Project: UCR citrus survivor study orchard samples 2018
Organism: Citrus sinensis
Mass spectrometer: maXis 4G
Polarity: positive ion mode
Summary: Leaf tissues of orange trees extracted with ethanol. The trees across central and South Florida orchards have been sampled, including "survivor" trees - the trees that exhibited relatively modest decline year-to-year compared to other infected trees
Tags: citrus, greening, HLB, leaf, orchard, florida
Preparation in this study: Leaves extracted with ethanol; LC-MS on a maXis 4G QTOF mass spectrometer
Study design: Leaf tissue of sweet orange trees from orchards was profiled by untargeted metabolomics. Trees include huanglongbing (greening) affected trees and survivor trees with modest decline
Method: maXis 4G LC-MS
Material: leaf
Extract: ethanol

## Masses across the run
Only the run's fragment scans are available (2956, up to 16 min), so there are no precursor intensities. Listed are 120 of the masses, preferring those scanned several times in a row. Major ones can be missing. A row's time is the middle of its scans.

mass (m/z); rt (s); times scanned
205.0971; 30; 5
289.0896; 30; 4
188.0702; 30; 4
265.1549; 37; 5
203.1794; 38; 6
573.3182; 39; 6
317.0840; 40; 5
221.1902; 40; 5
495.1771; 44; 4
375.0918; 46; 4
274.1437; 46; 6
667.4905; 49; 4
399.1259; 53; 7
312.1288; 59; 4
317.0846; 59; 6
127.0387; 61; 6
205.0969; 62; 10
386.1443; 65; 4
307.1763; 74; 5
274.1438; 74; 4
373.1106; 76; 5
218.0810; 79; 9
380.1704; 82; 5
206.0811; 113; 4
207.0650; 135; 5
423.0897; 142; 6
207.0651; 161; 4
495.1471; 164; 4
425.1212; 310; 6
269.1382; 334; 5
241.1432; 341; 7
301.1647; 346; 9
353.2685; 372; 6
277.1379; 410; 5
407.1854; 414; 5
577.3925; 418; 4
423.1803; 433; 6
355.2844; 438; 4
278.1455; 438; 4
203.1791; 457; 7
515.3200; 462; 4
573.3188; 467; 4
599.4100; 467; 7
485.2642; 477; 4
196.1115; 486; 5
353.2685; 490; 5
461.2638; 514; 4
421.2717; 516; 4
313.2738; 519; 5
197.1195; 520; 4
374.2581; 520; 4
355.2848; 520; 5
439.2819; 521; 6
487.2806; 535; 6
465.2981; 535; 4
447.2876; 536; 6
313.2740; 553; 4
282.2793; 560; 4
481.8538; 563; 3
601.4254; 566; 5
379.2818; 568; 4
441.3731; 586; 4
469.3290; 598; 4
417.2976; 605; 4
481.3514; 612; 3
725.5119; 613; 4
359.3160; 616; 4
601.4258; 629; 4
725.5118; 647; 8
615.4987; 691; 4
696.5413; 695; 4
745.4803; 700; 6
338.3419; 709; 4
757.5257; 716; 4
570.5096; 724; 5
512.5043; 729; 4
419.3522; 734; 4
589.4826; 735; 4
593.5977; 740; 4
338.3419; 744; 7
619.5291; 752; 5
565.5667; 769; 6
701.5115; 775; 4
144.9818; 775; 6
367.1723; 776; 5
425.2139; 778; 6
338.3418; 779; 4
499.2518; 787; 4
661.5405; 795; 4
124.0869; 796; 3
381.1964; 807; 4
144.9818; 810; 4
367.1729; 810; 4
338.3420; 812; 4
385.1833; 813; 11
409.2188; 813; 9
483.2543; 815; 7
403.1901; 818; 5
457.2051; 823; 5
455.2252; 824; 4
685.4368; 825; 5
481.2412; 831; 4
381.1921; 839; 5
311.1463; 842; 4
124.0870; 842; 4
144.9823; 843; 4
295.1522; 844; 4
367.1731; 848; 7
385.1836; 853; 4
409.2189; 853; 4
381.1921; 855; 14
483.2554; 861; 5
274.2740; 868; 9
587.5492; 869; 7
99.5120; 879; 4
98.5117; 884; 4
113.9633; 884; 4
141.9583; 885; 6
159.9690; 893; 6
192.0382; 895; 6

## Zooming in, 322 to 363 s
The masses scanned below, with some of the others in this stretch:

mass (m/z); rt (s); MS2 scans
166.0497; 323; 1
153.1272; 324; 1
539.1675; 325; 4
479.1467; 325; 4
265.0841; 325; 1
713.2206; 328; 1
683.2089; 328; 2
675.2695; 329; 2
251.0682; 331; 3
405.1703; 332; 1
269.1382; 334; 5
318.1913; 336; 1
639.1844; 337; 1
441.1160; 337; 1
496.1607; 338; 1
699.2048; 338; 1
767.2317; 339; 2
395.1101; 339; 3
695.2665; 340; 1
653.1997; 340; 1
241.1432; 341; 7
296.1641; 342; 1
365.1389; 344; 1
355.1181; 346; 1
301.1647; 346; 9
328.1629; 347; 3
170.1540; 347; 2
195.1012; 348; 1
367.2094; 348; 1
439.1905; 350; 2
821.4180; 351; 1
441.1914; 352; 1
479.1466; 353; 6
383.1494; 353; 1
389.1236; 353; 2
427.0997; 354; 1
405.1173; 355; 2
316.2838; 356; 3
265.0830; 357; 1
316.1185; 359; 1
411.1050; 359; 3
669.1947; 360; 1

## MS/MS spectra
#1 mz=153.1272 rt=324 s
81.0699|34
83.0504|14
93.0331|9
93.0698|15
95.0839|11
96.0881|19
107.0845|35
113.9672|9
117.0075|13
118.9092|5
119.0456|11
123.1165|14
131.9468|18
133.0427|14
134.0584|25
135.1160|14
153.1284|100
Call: Fragments: 107.0845 C8H11+, 81.0699 C6H9+. The ion is C10H17O+.

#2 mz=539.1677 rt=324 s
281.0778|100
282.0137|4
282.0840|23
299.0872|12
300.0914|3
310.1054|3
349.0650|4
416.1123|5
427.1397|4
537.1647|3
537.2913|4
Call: The ion is C30H28NaO8+. A better scan would help confirm this. (p = 0.95)

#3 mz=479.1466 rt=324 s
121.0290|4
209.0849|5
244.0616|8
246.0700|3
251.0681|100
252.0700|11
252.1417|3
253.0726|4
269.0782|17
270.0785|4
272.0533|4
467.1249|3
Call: Tentative composition C28H24NaO6+. A better scan would help confirm this. (p = 0.90)

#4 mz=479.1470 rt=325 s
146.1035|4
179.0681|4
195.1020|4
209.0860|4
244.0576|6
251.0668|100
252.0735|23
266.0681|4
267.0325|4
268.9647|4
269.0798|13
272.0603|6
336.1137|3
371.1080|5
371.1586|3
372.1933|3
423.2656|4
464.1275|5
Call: The ion is C28H24NaO6+. A better scan would help confirm this. (p = 0.97)

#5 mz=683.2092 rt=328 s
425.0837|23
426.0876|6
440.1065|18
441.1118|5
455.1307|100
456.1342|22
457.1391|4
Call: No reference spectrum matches. Ranked ion formulas (unconfirmed): C33H35N2O14+, score 0.09.

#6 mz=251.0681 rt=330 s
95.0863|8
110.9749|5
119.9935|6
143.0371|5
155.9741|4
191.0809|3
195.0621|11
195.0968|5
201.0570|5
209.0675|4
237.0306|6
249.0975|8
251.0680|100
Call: The ion is C14H12NaO3+. Another ion of the same compound would help confirm this.

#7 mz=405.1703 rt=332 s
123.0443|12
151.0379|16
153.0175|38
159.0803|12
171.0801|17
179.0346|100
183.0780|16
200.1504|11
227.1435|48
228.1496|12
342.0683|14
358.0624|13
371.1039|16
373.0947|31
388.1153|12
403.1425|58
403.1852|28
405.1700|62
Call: Tentative composition C25H25O5+. A better scan would help confirm this. (p = 0.83)

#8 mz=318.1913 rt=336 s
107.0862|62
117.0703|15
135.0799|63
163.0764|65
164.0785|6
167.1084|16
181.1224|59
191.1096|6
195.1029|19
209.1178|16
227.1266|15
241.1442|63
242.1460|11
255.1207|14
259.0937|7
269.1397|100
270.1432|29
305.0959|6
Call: Tentative composition C15H28NO6+. Another ion of the same compound would help confirm this. (p = 0.87)

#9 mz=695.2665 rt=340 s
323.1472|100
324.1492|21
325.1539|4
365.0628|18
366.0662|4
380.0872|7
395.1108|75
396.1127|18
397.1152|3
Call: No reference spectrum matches. Ranked ion formulas (unconfirmed): C32H43N2O15+, score 0.22.

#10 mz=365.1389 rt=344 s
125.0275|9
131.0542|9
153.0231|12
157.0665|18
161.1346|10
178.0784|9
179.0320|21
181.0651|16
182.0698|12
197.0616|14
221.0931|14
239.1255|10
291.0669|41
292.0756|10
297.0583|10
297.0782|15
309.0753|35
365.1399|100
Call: Tentative composition C22H21O5+. A better scan would help confirm this.

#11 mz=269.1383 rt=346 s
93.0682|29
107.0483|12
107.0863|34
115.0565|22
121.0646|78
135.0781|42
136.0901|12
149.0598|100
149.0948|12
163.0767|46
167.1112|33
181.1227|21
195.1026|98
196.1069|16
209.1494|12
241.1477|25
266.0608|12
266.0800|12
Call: Fragment formulas: 149.0598 C9H9O2+, 121.0646 C8H9O+, 107.0863 C8H11+. The ion is C14H21O5+.

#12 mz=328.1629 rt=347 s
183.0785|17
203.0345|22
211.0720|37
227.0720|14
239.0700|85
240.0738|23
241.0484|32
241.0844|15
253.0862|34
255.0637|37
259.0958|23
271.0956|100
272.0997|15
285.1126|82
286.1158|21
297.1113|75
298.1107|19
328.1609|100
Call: Reads as calcium adduct ion (CaC15H30NO2S+). (p = 0.56)

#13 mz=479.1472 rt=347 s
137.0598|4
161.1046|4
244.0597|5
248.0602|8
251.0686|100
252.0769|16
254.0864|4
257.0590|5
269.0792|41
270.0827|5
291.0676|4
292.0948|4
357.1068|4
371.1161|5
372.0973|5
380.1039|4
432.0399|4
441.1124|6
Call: The ion is C28H24NaO6+. A better scan would help confirm this. (p = 0.97)

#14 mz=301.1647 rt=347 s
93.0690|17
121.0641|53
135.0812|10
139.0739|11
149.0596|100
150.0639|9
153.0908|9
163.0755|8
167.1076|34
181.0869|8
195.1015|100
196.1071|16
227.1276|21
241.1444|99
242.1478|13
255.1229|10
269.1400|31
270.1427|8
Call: Tentative composition C15H25O6+. A better scan would help confirm this. (p = 0.81)

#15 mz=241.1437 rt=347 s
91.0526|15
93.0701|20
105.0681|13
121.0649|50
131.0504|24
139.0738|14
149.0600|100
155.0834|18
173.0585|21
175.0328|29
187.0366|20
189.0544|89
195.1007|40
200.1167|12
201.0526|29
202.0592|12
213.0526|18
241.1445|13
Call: Tentative composition C13H21O4+. A better scan would help confirm this. Much of the strong signal is not assigned to this ion.

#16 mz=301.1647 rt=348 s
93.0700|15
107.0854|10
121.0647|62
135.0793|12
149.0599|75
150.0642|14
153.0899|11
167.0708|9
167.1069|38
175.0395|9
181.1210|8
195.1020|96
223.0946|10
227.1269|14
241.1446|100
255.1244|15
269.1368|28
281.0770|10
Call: C15H25O6+; most likely C15H24O6 as [M+H]+. No structure assigned. (p = 0.97)

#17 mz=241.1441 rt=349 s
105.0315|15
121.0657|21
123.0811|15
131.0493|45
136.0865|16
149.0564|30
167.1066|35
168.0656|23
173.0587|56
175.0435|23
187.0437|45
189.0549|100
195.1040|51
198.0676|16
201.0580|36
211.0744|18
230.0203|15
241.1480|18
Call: Tentative composition C13H21O4+. A better scan would help confirm this. Much of the strong signal is not assigned to this ion.

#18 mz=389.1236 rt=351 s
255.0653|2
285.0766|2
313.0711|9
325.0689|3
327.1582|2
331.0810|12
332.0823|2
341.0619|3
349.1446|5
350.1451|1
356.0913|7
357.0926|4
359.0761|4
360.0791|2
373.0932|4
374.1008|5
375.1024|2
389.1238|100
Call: The ion is C20H21O8+. A better scan would help confirm this.

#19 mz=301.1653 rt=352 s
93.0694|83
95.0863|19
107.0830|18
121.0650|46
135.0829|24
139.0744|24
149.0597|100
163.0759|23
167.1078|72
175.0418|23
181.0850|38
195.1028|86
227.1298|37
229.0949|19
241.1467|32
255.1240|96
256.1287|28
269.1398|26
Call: Tentative composition C15H25O6+. A better scan would help confirm this.

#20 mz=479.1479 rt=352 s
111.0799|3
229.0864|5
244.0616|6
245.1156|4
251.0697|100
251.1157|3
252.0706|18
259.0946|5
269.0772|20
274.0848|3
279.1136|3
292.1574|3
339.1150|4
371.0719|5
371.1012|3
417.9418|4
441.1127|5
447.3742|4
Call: Tentative composition C28H24NaO6+. A better scan would help confirm this. (p = 0.84)

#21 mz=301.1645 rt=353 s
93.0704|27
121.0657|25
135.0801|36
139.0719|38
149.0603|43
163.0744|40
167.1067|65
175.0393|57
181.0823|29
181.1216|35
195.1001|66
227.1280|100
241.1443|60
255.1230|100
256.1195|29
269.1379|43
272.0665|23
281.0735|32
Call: Assigned ions: 255.1230 C13H19O5+, 227.1280 C12H19O4+, 167.1067 C10H15O2+, 149.0603 C9H9O2+. Tentative composition C15H25O6+.

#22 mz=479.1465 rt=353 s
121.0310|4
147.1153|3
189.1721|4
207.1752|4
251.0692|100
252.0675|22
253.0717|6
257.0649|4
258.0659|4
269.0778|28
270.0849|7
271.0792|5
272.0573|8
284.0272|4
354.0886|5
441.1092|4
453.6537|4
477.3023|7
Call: The ion is C28H24NaO6+. A better scan would help confirm this. (p = 0.97)

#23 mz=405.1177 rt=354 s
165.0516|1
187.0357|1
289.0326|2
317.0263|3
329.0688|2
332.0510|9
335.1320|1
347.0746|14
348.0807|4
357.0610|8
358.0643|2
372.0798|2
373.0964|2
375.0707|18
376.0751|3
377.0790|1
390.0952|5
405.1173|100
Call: Assigned ions: 375.0707 C18H15O9+, 347.0746 C17H15O8+. C20H21O9+; most likely C20H20O9 as [M+H]+. No structure assigned. (p = 0.98). Class: Flavonoids.
Chance of each structure for C20H20O9 [M+H]+:
COc1ccc(-c2oc3c(OC)c(OC)c(O)c(O)c3c(=O)c2OC)cc1OC 0.16
5,7-Dihydroxy-3,6,8,3',4'-pentamethoxyflavone, COc1ccc(-c2oc3c(OC)c(O)c(OC)c(O)c3c(=O)c2OC)cc1OC 0.11
3,5-dihydroxy-6,7,8,3',4'-pentamethoxyflavone, COc1ccc(-c2oc3c(OC)c(OC)c(OC)c(O)c3c(=O)c2O)cc1OC 0.04
not listed 0.69

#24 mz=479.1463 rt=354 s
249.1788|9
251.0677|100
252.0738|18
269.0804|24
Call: The ion is C28H24NaO6+. A better scan would help confirm this. (p = 0.97)

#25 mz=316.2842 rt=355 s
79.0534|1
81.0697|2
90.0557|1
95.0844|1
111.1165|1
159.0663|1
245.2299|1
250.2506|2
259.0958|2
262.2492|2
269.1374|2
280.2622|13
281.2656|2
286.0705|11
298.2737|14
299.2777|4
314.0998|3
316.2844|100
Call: Assigned ions: 298.2737 C18H36NO2+, 280.2622 C18H34NO+, 111.1165 C8H15+, 95.0844 C7H11+, 81.0697 C6H9+, 79.0534 C6H7+. C18H38NO3+; most likely C18H37NO3 as [M+H]+. No structure assigned. (p = 0.81).
Chance of each structure for C18H37NO3 [M+H]+:
Prosopine, CC(O)CCCCCCCCCCC1CCC(O)C(CO)N1 0.15
not listed 0.85

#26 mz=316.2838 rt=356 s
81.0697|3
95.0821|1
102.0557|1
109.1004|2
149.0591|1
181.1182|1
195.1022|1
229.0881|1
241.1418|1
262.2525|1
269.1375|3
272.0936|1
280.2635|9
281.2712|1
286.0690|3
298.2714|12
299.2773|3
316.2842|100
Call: Peaks explained: 280.2635 C18H34NO+, 109.1004 C8H13+, 81.0697 C6H9+. Tentative composition C18H38NO3+.

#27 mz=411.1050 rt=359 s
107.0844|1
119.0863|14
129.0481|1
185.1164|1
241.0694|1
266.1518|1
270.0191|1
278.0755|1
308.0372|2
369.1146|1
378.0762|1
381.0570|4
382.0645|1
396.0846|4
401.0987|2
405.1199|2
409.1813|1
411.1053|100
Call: Assigned product ions: 381.0570 C18H14NaO8+, 241.0694 C11H13O6+, 107.0844 C8H11+. Tentative composition C20H20NaO8+.

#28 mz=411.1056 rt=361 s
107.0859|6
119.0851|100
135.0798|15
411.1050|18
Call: Assigned product ions: 135.0798 C9H11O+, 119.0851 C9H11+, 107.0859 C8H11+. Tentative composition C20H20NaO8+. (p = 0.66)

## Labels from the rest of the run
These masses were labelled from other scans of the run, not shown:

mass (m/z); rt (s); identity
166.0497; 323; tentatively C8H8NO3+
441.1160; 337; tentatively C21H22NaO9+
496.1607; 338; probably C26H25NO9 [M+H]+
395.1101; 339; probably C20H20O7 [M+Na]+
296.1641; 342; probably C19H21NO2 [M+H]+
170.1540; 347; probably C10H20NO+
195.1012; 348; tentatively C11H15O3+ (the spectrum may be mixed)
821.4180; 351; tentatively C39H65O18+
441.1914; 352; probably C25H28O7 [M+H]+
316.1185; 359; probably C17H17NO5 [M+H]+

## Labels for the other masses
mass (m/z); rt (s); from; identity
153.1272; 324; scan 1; probably C10H17O+
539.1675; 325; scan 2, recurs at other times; probably C30H28NaO8+ (perhaps background, or a peak's tail)
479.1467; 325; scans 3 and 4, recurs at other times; tentatively C28H24NaO6+ (perhaps background, or a peak's tail)
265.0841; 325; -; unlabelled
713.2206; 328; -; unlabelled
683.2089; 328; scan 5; unlabelled
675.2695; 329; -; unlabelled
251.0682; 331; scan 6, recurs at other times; probably C14H12NaO3+ (perhaps background, or a peak's tail)
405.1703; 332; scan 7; tentatively C25H25O5+
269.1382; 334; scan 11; probably C14H21O5+
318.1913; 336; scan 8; tentatively C15H28NO6+
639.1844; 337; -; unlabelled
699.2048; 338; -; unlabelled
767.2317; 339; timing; probably [2M+Na]+ of the molecule that gives 395.1101 (C20H20O7)
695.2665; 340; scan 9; unlabelled
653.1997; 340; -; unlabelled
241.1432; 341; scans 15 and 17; tentatively C13H21O4+ (the spectrum may be mixed)
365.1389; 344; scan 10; tentatively C22H21O5+
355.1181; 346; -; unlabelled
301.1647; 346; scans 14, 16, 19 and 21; probably C15H24O6 [M+H]+
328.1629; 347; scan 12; probably a calcium adduct ion
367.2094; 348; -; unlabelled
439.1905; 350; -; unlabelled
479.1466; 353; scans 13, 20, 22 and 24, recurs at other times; probably C28H24NaO6+ (perhaps background, or a peak's tail)
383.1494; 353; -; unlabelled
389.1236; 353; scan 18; probably C20H21O8+
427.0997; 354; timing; probably [M+Na]+ of the molecule that gives 405.1173 (C20H20O9)
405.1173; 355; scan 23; probably C20H20O9 [M+H]+
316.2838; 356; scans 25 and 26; probably C18H37NO3 [M+H]+
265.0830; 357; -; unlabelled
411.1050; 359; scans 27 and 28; tentatively C20H20NaO8+
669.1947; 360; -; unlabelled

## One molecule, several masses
- At 339 s, 2 masses probably come from one molecule, C20H20O7: 395.1101 [M+Na]+ and 767.2317 [2M+Na]+.
- At 355 s, 2 masses probably come from one molecule, C20H20O9: 405.1173 [M+H]+ and 427.0997 [M+Na]+.